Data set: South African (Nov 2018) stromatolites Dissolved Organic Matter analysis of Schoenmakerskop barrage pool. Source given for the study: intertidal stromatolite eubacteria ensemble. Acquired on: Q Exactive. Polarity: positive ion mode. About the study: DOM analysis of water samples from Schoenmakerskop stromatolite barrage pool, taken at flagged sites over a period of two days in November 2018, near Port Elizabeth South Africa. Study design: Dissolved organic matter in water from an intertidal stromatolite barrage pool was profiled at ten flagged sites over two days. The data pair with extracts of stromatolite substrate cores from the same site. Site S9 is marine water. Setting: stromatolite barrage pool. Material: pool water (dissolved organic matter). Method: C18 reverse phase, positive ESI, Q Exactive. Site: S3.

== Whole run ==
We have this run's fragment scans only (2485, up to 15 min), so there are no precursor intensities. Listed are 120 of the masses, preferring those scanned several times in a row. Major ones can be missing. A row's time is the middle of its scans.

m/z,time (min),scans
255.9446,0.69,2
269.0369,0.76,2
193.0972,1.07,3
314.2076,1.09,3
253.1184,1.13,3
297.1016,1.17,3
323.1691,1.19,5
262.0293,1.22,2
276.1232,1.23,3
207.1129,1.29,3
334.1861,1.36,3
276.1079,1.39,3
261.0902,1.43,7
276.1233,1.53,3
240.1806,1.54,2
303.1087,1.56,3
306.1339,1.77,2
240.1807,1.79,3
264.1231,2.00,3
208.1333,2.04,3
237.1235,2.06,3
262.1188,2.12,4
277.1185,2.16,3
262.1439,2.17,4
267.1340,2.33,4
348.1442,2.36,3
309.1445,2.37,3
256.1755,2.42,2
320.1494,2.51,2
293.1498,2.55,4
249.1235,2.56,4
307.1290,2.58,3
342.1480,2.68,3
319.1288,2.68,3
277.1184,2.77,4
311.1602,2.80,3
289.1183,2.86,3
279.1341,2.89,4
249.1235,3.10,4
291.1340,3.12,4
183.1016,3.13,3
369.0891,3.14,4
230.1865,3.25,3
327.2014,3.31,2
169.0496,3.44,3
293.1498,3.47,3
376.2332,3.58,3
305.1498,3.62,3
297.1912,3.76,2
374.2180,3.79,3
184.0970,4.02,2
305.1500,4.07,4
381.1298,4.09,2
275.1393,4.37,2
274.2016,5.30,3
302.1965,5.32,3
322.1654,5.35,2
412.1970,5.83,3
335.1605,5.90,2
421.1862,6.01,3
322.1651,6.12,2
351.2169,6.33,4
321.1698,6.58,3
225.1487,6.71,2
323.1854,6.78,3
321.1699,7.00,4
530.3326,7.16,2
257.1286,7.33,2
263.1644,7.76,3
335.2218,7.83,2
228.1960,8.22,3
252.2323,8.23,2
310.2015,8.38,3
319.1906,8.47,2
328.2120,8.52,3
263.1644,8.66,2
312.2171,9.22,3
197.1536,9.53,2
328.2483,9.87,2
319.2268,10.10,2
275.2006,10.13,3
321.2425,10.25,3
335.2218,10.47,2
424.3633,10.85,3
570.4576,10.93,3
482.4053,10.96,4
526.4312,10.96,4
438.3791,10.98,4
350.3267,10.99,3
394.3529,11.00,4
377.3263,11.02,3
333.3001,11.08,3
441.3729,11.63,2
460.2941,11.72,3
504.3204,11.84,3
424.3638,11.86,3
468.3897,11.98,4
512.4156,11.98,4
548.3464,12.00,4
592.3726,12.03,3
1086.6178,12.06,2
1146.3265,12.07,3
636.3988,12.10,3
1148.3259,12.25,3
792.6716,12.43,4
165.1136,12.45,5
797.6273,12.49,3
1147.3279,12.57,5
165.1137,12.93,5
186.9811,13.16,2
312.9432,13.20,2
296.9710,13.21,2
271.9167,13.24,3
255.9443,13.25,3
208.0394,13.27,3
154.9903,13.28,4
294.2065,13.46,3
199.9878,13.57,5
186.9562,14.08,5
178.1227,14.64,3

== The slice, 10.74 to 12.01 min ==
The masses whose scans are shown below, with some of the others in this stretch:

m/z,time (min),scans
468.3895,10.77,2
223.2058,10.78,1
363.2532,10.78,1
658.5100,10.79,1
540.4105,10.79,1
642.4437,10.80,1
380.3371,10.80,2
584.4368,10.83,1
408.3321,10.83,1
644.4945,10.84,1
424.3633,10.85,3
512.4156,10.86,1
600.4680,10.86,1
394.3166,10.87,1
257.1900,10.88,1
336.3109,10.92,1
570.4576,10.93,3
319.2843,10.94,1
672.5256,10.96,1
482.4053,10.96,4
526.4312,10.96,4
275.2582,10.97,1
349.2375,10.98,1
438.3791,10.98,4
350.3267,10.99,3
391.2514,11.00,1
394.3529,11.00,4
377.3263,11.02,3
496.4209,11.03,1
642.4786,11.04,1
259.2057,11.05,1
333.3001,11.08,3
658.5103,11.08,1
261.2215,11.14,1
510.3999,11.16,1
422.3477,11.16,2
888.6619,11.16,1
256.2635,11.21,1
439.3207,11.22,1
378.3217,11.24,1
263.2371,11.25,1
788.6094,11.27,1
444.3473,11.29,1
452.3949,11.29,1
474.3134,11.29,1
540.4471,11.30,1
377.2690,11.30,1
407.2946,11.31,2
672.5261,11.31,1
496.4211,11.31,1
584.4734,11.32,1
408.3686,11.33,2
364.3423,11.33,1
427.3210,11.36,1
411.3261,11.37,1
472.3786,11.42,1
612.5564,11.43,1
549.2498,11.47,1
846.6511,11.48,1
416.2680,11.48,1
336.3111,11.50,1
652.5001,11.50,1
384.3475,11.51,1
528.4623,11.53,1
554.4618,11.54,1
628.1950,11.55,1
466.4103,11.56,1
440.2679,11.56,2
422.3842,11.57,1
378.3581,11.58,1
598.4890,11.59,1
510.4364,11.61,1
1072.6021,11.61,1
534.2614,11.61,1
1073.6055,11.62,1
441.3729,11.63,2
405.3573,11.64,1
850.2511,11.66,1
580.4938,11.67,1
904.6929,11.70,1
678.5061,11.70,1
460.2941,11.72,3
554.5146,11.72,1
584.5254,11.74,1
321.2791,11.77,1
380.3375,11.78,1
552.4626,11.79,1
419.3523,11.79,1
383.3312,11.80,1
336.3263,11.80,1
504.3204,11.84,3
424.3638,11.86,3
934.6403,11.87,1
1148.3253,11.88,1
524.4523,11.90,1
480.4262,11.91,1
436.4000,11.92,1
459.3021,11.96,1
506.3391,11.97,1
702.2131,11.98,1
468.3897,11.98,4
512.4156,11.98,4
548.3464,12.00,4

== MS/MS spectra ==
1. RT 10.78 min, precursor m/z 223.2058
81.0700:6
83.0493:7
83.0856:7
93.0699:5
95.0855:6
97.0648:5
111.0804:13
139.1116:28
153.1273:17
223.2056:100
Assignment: C15H27O+; most likely C15H26O as [M+H]+. No structure assigned.

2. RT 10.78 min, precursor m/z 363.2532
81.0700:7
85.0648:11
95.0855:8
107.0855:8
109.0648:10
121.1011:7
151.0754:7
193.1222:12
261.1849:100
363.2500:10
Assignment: The ion is C22H35O4+.

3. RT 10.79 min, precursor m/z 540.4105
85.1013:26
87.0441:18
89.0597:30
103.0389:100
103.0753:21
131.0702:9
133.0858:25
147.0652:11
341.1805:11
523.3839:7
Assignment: C27H58NO9+; most likely C27H54O9 as [M+NH4]+. No structure assigned.
Candidates for C27H54O9 [M+NH4]+, with the chance of each: CCCCCCCCCCCCCOCCOCCOCCOCCOCCOCCOCC(=O)O 0.13 | other 0.87

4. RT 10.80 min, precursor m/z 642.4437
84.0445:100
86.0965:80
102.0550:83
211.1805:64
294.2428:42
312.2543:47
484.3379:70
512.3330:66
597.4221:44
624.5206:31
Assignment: C32H60N5O8+; most likely C32H56N4O8 as [M+NH4]+. No structure assigned. Class: Peptidomimetics. This scan alone may not settle the call.

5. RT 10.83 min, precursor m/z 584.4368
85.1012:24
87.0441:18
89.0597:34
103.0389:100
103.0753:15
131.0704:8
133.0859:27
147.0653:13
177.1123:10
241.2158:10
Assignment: C29H62NO10+; most likely C29H58O10 as [M+NH4]+. No structure assigned.
Candidates for C29H58O10 [M+NH4]+, with the chance of each: CCCCCCCCCCCCCOCCOCCOCCOCCOCCOCCOCCOCC(=O)O 0.41 | other 0.59

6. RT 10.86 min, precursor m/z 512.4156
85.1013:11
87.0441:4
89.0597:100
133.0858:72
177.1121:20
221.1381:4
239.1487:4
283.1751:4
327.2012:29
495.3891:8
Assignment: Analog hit: Polidocanol | CCCCCCCCCCCCOCCOCCOCCOCCOCCOCCOCCOCCOCCO | [M+NH4]+ | delta -88.0524 | -C4H8O2. That gives C26H54O8 ([M+NH4]+). The link is tentative.

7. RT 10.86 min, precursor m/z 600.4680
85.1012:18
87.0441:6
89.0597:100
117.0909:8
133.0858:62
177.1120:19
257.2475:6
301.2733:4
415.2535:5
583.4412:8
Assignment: C30H62O10, [M+NH4]+: Polidocanol or an isomer (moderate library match). CCCCCCCCCCCCOCCOCCOCCOCCOCCOCCOCCOCCOCCO Chain isomers are possible.

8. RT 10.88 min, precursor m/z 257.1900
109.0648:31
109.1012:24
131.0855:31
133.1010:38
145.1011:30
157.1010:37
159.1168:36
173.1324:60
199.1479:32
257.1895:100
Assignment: The ion is C18H25O+.

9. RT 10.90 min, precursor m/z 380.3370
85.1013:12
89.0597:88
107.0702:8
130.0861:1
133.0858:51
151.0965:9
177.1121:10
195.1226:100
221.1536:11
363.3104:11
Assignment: [M+NH4]+ of C20H42O5; a weak lead is 3,6,9,12-Tetraoxatetracosan-1-ol, CCCCCCCCCCCCOCCOCCOCCOCCO or something close to it.

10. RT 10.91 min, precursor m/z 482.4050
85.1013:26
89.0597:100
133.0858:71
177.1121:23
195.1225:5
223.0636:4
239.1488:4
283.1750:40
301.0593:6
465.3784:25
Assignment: C25H56NO7+; most likely C25H52O7 as [M+NH4]+. No structure assigned.

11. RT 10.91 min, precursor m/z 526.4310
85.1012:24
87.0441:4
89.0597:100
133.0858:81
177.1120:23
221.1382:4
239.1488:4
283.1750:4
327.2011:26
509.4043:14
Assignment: C27H60NO8+; most likely C27H56O8 as [M+NH4]+. No structure assigned.
Candidates for C27H56O8 [M+NH4]+, with the chance of each: CCCCCCCCCCCCCOCCOCCOCCOCCOCCOCCOCCO 0.19 | CCCCCCCCCCCC(C)OCCOCCOCCOCCOCCOCCOCCO (in silico) 0.10 | other 0.71

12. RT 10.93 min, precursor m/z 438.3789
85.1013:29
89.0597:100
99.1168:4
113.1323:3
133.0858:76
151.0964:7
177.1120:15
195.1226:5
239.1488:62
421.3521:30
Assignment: C23H52NO6+; most likely C23H48O6 as [M+NH4]+. No structure assigned.

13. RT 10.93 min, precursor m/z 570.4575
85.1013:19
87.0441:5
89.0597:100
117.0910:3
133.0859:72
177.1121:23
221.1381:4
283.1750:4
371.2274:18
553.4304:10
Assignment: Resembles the [M+NH4]+ spectrum of Polidocanol (CCCCCCCCCCCCOCCOCCOCCOCCOCCOCCOCCOCCOCCO, m/z 600.4681); the precursor differs by -CH2O. That gives C29H60O9 ([M+NH4]+). Treat the relationship as a lead only.

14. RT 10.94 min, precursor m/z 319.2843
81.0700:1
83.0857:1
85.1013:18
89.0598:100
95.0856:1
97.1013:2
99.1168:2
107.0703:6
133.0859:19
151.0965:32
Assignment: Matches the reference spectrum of Triethylene Glycol Monododecyl Ether. Formula C18H38O4, ion [M+H]+, structure CCCCCCCCCCCCOCCOCCOCCO. Chain, branch and double-bond positions are not determined.

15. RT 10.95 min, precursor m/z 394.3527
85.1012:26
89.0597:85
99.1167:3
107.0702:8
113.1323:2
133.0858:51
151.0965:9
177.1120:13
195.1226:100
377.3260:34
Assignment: C21H48NO5+; most likely C21H44O5 as [M+NH4]+. No structure assigned.
Candidates for C21H44O5 [M+NH4]+, with the chance of each: 2-[2-[2-(2-tridecoxyethoxy)ethoxy]ethoxy]ethanol, CCCCCCCCCCCCCOCCOCCOCCOCCO 0.13 | 2-[2-[2-(2-tridecan-7-yloxyethoxy)ethoxy]ethoxy]ethanol, CCCCCCC(CCCCCC)OCCOCCOCCOCCO 0.06 | CCCCCCCCCCCC(C)OCCOCCOCCOCCO (in silico) 0.04 | other 0.77

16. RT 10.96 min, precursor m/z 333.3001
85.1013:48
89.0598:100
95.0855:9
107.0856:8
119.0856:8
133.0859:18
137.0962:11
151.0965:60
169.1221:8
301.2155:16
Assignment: C19H41O4+; most likely C19H40O4 as [M+H]+. No structure assigned. Class: Organooxygen compounds.
Candidates for C19H40O4 [M+H]+, with the chance of each: 2-[2-(2-tridecoxyethoxy)ethoxy]ethanol, CCCCCCCCCCCCCOCCOCCOCCO 0.51 | other 0.49

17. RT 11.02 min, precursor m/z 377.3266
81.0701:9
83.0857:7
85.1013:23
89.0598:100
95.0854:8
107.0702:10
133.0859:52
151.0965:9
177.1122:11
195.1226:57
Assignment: Comes out with scan 15, and together they fit one molecule, C21H44O5, as [M+NH4]+ there and [M+H]+ here. [M+H]+ of C21H44O5; a weak lead is 2-[2-[2-(2-tridecoxyethoxy)ethoxy]ethoxy]ethanol, CCCCCCCCCCCCCOCCOCCOCCOCCO or something close to it.

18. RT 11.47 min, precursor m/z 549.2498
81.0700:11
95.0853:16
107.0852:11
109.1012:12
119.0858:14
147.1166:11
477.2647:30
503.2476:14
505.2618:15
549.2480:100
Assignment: C33H33N4O4+; most likely C33H32N4O4 as [M+H]+. No structure assigned. This scan alone may not settle the call.
Candidates for C33H32N4O4 [M+H]+, with the chance of each: C=Cc1c(C)c2cc3nc4c5c6nc(cc7[nH]c(cc1[nH]2)c(C)c7CC)C(C)=C6C(=O)OC5(O)C(=O)CCC4C3C 0.15 | C=Cc1c(C)c2cc3nc(c4c5[nH]c(cc6nc(cc1[nH]2)C(C)=C6CC)c(C)c5C(=O)OC4=O)C(CCC=O)C3C (in silico) 0.06 | other 0.79

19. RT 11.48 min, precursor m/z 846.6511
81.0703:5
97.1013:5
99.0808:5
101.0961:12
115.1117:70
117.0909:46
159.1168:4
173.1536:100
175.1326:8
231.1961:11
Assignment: C43H92NO14+; most likely C43H88O14 as [M+NH4]+. No structure assigned.
Candidates for C43H88O14 [M+NH4]+, with the chance of each: CCCCOCC(C)OCC(C)OCC(C)OCC(C)OCC(C)OCC(C)OCC(C)OCC(C)OCC(C)OCC(C)OCC(C)OCC(C)OCC(C)O (in silico) 0.17 | CCCCOC(C)COC(C)COC(C)COC(C)COC(C)COC(C)COC(C)COC(C)COC(C)COC(C)COC(C)COC(C)COC(C)CO 0.09 | other 0.74

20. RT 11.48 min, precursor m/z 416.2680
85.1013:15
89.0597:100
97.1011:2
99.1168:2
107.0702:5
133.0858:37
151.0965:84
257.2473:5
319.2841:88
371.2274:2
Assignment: [M+NH4]+ of C18H38O7S; probably 2-[2-(2-dodecoxyethoxy)ethoxy]ethyl hydrogen sulfate, CCCCCCCCCCCCOCCOCCOCCOS(=O)(=O)O or a near isomer.

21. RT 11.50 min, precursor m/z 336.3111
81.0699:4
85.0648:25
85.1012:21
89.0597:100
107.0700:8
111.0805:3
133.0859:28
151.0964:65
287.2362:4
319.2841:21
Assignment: [M+NH4]+ of C18H38O4; probably Triethylene Glycol Monododecyl Ether, CCCCCCCCCCCCOCCOCCOCCO or a near isomer.

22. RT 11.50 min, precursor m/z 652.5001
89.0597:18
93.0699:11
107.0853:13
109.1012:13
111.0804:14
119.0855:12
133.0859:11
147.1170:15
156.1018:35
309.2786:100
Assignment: Tentative composition C34H70NO10+. This scan alone may not settle the call.

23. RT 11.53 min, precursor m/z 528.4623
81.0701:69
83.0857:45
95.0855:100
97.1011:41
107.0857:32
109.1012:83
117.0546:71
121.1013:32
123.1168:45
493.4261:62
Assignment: C31H62NO5+; most likely C31H58O5 as [M+NH4]+. No structure assigned.

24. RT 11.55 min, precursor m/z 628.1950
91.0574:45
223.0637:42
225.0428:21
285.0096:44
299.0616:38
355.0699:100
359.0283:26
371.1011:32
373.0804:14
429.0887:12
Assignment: Likely siloxane background ion.

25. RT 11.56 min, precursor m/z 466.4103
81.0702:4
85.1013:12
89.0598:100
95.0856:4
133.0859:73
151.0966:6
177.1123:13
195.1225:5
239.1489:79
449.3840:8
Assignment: [M+NH4]+ of C25H52O6; a weak lead is CCCCCCCCCCCCCCCOCCOCCOCCOCCOCCO or something close to it. Class: Organooxygen compounds.

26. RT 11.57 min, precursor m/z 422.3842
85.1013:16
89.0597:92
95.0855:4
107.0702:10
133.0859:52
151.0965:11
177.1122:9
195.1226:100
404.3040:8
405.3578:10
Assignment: [M+NH4]+ of C23H48O5; a weak lead is 2-[2-[2-(2-pentadecoxyethoxy)ethoxy]ethoxy]ethanol, CCCCCCCCCCCCCCCOCCOCCOCCOCCO or something close to it.

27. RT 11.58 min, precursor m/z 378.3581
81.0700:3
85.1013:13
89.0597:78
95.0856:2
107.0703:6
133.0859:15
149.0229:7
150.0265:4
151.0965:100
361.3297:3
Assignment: [M+NH4]+ of C21H44O4; a weak lead is 2-[2-(2-pentadecoxyethoxy)ethoxy]ethanol, CCCCCCCCCCCCCCCOCCOCCOCCO or something close to it. Class: Organooxygen compounds.

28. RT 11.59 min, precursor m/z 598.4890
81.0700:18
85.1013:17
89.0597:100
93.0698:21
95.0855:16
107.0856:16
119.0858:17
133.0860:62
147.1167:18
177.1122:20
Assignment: [M+NH4]+ of C31H64O9; a weak lead is CCCCCCCCCCCCCCCOCCOCCOCCOCCOCCOCCOCCOCCO or something close to it.
Candidates for C31H64O9 [M+NH4]+, with the chance of each: CCCCCCCCCCCCCCCOCCOCCOCCOCCOCCOCCOCCOCCO 0.35 | other 0.65

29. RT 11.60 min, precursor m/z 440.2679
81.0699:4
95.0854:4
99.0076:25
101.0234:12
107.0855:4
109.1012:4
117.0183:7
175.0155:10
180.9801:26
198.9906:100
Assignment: [M+NH4]+ of C20H38O7S; best candidate, uncertain: Docusate, CCCCC(CC)COC(=O)CC(C(=O)OCC(CC)CCCC)S(=O)(=O)O. Class: Fatty Acyls.
Candidates for C20H38O7S [M+NH4]+, with the chance of each: Docusate, CCCCC(CC)COC(=O)CC(C(=O)OCC(CC)CCCC)S(=O)(=O)O 0.63 | 1,4-di(octan-3-yloxy)-1,4-dioxobutane-2-sulfonic acid, CCCCCC(CC)OC(=O)CC(C(=O)OC(CC)CCCCC)S(=O)(=O)O 0.04 | 1,4-dioctoxy-1,4-dioxobutane-2-sulfonic acid, CCCCCCCCOC(=O)CC(C(=O)OCCCCCCCC)S(=O)(=O)O 0.03 | other 0.30

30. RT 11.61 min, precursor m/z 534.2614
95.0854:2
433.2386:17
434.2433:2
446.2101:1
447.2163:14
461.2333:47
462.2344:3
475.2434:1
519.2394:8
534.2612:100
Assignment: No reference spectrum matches. Tentative formulas, best first: C28H41NO7P+ 0.19.

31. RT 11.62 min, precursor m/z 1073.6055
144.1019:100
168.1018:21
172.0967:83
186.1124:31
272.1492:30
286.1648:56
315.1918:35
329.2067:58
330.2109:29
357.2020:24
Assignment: C50H86N7O18+; most likely C50H82N6O18 as [M+NH4]+. No structure assigned. Class: Peptidomimetics. The selected precursor is its M+1 isotope peak.

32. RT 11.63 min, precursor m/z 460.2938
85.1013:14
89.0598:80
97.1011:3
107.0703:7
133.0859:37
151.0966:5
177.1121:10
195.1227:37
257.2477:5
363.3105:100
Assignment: [M+NH4]+ of C20H42O8S; probably CCCCCCCCCCCCOCCOCCOCCOCCOS(=O)(=O)O or a near isomer. Class: Organic sulfuric acids and derivatives.

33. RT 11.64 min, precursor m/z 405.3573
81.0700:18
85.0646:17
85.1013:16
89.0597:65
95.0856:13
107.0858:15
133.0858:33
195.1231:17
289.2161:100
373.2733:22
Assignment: Appears at about the same time as scan 26, and the two masses fit one molecule, C23H48O5, as [M+NH4]+ there and [M+H]+ here. So this ion is probably C23H49O5+.

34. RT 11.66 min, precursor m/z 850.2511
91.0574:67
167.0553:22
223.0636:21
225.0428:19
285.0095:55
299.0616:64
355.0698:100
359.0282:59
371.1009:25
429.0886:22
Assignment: Likely siloxane background ion.

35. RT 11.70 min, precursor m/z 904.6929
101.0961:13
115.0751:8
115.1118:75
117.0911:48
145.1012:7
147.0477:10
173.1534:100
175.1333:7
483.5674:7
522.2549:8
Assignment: Tentative composition C46H98NO15+.
Candidates for C46H94O15 [M+NH4]+, with the chance of each: CCCCOCC(C)OCC(C)OCC(C)OCC(C)OCC(C)OCC(C)OCC(C)OCC(C)OCC(C)OCC(C)OCC(C)OCC(C)OCC(C)OCC(C)O 0.43 | CCCCOC(C)COC(C)COC(C)COC(C)COC(C)COC(C)COC(C)COC(C)COC(C)COC(C)COC(C)COC(C)COC(C)COC(C)CO 0.09 | other 0.48

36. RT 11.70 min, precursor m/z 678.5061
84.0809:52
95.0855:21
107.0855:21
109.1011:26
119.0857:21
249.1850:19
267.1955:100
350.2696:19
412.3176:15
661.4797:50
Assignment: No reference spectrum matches. Tentative formulas, best first: C38H68N3O7+ 0.66; C36H73NO8P+ 0.20. Neutral losses: NH3 to 661.4797. Fragments with one fitting formula: 119.0857 C9H11+, 109.1011 C8H13+, 107.0855 C8H11+, 95.0855 C7H11+, 84.0809 C5H10N+.

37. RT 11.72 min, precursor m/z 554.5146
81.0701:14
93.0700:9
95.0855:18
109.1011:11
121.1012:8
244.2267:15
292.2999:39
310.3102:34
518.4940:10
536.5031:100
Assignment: Tentatively the lipid Cer 34:1;O3 (C34H67NO4, [M+H]+).

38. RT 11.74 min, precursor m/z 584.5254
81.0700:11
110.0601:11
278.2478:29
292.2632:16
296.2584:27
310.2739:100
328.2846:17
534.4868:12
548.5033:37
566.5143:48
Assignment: Likely the lipid Cer 35:1;O4 (C35H69NO5, [M+H]+).

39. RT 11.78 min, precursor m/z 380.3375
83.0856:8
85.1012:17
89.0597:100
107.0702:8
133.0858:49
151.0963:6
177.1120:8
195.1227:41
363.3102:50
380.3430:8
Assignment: [M+NH4]+ of C20H42O5; probably 3,6,9,12-Tetraoxatetracosan-1-ol, CCCCCCCCCCCCOCCOCCOCCOCCO or a near isomer.

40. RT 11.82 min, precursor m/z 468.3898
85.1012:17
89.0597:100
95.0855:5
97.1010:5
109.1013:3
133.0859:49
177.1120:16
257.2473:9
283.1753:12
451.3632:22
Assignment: C24H54NO7+; most likely C24H50O7 as [M+NH4]+. No structure assigned. Class: Organooxygen compounds.
Candidates for C24H50O7 [M+NH4]+, with the chance of each: Hexaethylene glycol monododecyl ether, CCCCCCCCCCCCOCCOCCOCCOCCOCCOCCO 0.20 | CCCCCCCCCCC(C)OCCOCCOCCOCCOCCOCCO (in silico) 0.05 | other 0.75

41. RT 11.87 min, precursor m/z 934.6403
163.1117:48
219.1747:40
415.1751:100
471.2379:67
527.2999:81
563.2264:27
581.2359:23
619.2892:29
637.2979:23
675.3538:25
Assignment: Likely CC(C)(C)c1cc(CCC(=O)OCC(CO)(COC(=O)CCc2cc(C(C)(C)C)c(O)c(C(C)(C)C)c2)COC(=O)CCc2cc(C(C)(C)C)c(O)c(C(C)(C)C)c2)cc(C(C)(C)C)c1O (C56H84O10, [M+NH4]+).
Candidates for C56H84O10 [M+NH4]+, with the chance of each: CC(C)(C)c1cc(CCC(=O)OCC(CO)(COC(=O)CCc2cc(C(C)(C)C)c(O)c(C(C)(C)C)c2)COC(=O)CCc2cc(C(C)(C)C)c(O)c(C(C)(C)C)c2)cc(C(C)(C)C)c1O 0.74 | other 0.26

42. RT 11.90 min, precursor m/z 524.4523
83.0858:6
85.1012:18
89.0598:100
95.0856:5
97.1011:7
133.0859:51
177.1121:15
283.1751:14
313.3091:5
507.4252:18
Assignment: [M+NH4]+ of C28H58O7; a weak lead is CCCCCCCCCCCCCCCCOCCOCCOCCOCCOCCOCCO or something close to it.

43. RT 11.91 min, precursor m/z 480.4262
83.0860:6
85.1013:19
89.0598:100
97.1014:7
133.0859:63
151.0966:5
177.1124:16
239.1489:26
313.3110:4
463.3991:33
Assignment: [M+NH4]+ of C26H54O6; a weak lead is 2-[2-[2-[2-(2-hexadecoxyethoxy)ethoxy]ethoxy]ethoxy]ethanol, CCCCCCCCCCCCCCCCOCCOCCOCCOCCOCCO or something close to it.

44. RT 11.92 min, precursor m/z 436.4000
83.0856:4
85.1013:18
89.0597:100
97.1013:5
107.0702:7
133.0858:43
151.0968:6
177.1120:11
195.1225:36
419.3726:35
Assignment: [M+NH4]+ of C24H50O5; probably 2-[2-[2-(2-hexadecoxyethoxy)ethoxy]ethoxy]ethanol, CCCCCCCCCCCCCCCCOCCOCCOCCOCCO or a near isomer.

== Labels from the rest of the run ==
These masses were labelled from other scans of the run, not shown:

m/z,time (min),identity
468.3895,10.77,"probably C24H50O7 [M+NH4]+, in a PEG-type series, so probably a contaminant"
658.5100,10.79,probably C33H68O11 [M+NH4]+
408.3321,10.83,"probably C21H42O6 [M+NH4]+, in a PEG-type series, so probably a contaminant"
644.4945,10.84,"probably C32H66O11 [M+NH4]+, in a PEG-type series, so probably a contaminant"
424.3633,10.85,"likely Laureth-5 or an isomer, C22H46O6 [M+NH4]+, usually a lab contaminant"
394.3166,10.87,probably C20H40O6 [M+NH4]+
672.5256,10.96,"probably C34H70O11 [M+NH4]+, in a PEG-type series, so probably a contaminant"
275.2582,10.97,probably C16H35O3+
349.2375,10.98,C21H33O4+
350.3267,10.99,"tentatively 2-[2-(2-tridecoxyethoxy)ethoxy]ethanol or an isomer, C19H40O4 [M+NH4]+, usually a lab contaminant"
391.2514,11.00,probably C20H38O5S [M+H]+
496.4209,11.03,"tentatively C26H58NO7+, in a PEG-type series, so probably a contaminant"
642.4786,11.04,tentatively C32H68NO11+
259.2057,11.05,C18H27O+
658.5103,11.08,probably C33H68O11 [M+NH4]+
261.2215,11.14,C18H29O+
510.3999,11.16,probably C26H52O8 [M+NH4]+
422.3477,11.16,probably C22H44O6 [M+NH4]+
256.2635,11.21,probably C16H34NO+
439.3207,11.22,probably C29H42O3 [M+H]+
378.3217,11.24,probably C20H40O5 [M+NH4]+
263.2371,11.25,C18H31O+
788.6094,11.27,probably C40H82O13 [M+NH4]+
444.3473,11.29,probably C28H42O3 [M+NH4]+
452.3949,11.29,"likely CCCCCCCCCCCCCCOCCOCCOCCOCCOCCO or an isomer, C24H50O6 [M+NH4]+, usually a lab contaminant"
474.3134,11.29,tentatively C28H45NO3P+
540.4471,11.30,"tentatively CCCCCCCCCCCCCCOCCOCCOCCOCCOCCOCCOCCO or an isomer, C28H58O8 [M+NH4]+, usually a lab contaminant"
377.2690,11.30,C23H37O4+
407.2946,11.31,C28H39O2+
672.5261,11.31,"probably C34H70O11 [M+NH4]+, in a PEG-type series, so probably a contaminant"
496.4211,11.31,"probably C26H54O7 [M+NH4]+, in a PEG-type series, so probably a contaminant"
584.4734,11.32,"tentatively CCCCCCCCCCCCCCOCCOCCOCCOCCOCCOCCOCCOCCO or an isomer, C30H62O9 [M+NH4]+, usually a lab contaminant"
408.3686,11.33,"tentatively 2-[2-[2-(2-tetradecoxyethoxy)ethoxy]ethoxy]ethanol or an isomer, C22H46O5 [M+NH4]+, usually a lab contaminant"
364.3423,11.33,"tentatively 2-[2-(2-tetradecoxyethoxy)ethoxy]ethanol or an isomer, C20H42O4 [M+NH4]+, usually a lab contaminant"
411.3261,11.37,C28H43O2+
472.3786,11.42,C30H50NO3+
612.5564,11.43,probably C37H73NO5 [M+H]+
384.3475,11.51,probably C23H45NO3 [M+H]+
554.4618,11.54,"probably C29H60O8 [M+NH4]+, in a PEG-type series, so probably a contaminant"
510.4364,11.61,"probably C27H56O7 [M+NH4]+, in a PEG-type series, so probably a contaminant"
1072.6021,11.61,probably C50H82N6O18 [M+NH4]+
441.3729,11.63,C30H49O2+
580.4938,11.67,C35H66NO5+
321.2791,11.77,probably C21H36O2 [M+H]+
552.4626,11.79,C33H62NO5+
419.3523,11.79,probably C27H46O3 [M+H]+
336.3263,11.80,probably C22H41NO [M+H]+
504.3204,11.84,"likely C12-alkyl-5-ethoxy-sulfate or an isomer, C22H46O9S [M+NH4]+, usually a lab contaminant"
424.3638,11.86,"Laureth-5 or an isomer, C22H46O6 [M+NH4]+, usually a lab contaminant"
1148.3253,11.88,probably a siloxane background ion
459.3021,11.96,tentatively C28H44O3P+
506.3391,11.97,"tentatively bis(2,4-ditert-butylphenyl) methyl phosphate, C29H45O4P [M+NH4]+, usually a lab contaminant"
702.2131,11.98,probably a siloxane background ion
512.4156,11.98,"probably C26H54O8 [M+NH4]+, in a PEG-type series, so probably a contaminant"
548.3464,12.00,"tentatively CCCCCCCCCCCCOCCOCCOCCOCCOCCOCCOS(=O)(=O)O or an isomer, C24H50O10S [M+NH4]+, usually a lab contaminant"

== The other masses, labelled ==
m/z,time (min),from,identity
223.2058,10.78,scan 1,probably C15H26O [M+H]+
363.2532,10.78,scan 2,C22H35O4+
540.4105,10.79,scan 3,"probably C27H54O9 [M+NH4]+, in a PEG-type series, so probably a contaminant"
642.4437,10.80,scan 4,probably C32H56N4O8 [M+NH4]+
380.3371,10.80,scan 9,"tentatively 3,6,9,12-Tetraoxatetracosan-1-ol or an isomer, C20H42O5 [M+NH4]+, usually a lab contaminant"
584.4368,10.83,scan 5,"probably C29H58O10 [M+NH4]+, in a PEG-type series, so probably a contaminant"
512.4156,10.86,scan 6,"probably C26H54O8 [M+NH4]+, in a PEG-type series, so probably a contaminant"
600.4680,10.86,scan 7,"tentatively Polidocanol or an isomer, C30H62O10 [M+NH4]+, usually a lab contaminant"
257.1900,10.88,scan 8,C18H25O+
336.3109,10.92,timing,"probably [M+NH4]+ of the molecule that gives 319.2843 (putatively Triethylene Glycol Monododecyl Ether or an isomer), usually a lab contaminant"
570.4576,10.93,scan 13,"probably C29H60O9 [M+NH4]+, in a PEG-type series, so probably a contaminant"
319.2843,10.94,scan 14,"putatively Triethylene Glycol Monododecyl Ether or an isomer, C18H38O4 [M+H]+, usually a lab contaminant"
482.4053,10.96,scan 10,"probably C25H52O7 [M+NH4]+, in a PEG-type series, so probably a contaminant"
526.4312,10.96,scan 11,"probably C27H56O8 [M+NH4]+, in a PEG-type series, so probably a contaminant"
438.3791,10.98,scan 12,"probably C23H48O6 [M+NH4]+, in a PEG-type series, so probably a contaminant"
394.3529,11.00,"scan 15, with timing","probably [M+NH4]+ of the molecule that gives 377.3263 (C21H44O5), usually a lab contaminant"
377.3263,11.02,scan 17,"tentatively 2-[2-[2-(2-tridecoxyethoxy)ethoxy]ethoxy]ethanol or an isomer, C21H44O5 [M+H]+, usually a lab contaminant"
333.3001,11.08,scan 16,probably C19H40O4 [M+H]+
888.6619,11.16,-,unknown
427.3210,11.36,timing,probably [M+H]+ of the molecule that gives 444.3473 (C28H42O3)
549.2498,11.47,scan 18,probably C33H32N4O4 [M+H]+
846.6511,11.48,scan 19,probably C43H88O14 [M+NH4]+
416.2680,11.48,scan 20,"likely 2-[2-(2-dodecoxyethoxy)ethoxy]ethyl hydrogen sulfate or an isomer, C18H38O7S [M+NH4]+, usually a lab contaminant"
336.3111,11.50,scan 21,"likely Triethylene Glycol Monododecyl Ether or an isomer, C18H38O4 [M+NH4]+, usually a lab contaminant"
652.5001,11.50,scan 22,tentatively C34H70NO10+
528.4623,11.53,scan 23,probably C31H58O5 [M+NH4]+
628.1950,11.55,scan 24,probably a siloxane background ion
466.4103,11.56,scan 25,"tentatively CCCCCCCCCCCCCCCOCCOCCOCCOCCOCCO or an isomer, C25H52O6 [M+NH4]+, usually a lab contaminant"
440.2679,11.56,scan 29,"tentatively Docusate, C20H38O7S [M+NH4]+, usually a lab contaminant"
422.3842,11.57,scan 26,"tentatively 2-[2-[2-(2-pentadecoxyethoxy)ethoxy]ethoxy]ethanol or an isomer, C23H48O5 [M+NH4]+, usually a lab contaminant"
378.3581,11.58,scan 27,"tentatively 2-[2-(2-pentadecoxyethoxy)ethoxy]ethanol or an isomer, C21H44O4 [M+NH4]+, usually a lab contaminant"
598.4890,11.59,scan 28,"tentatively CCCCCCCCCCCCCCCOCCOCCOCCOCCOCCOCCOCCOCCO or an isomer, C31H64O9 [M+NH4]+, usually a lab contaminant"
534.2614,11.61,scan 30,unknown
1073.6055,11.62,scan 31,perhaps an isotope peak of C50H86N7O18+
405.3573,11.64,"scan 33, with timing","probably [M+H]+ of the molecule that gives 422.3842 (C23H48O5), usually a lab contaminant"
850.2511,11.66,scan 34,probably a siloxane background ion
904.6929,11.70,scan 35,tentatively C46H98NO15+
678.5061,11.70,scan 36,unknown
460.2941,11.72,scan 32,"likely CCCCCCCCCCCCOCCOCCOCCOCCOS(=O)(=O)O or an isomer, C20H42O8S [M+NH4]+, usually a lab contaminant"
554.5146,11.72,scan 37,"tentatively Cer 34:1;O3, C34H67NO4 [M+H]+"
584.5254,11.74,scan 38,"likely Cer 35:1;O4, C35H69NO5 [M+H]+"
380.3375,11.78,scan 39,"likely 3,6,9,12-Tetraoxatetracosan-1-ol or an isomer, C20H42O5 [M+NH4]+, usually a lab contaminant"
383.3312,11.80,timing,probably [M+H-2H2O]+ of the molecule that gives 419.3523 (C27H46O3)
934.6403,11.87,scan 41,"likely CC(C)(C)c1cc(CCC(=O)OCC(CO)(COC(=O)CCc2cc(C(C)(C)C)c(O)c(C(C)(C)C)c2)COC(=O)CCc2cc(C(C)(C)C)c(O)c(C(C)(C)C)c2)cc(C(C)(C)C)c1O, C56H84O10 [M+NH4]+, usually a lab contaminant"
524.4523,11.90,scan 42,"tentatively CCCCCCCCCCCCCCCCOCCOCCOCCOCCOCCOCCO or an isomer, C28H58O7 [M+NH4]+, usually a lab contaminant"
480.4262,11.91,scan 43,"tentatively 2-[2-[2-[2-(2-hexadecoxyethoxy)ethoxy]ethoxy]ethoxy]ethanol or an isomer, C26H54O6 [M+NH4]+, usually a lab contaminant"
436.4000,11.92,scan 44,"likely 2-[2-[2-(2-hexadecoxyethoxy)ethoxy]ethoxy]ethanol or an isomer, C24H50O5 [M+NH4]+, usually a lab contaminant"
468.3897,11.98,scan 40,"probably C24H50O7 [M+NH4]+, in a PEG-type series, so probably a contaminant"

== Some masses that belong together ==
- At 10.94 min, 2 masses probably come from one molecule, putatively Triethylene Glycol Monododecyl Ether or an isomer (C18H38O4), usually a lab contaminant: 319.2843 [M+H]+ and 336.3109 [M+NH4]+.
- At 11.02 min, 2 masses probably come from one molecule, tentatively 2-[2-[2-(2-tridecoxyethoxy)ethoxy]ethoxy]ethanol or an isomer (C21H44O5), usually a lab contaminant: 377.3263 [M+H]+ and 394.3529 [M+NH4]+.
- At 11.29 min, 2 masses probably come from one molecule, C28H42O3: 444.3473 [M+NH4]+ and 427.3210 [M+H]+.
- At 11.57 min, 2 masses probably come from one molecule, tentatively 2-[2-[2-(2-pentadecoxyethoxy)ethoxy]ethoxy]ethanol or an isomer (C23H48O5), usually a lab contaminant: 422.3842 [M+NH4]+ and 405.3573 [M+H]+.
- At 11.79 min, 2 masses probably come from one molecule, C27H46O3: 419.3523 [M+H]+ and 383.3312 [M+H-2H2O]+.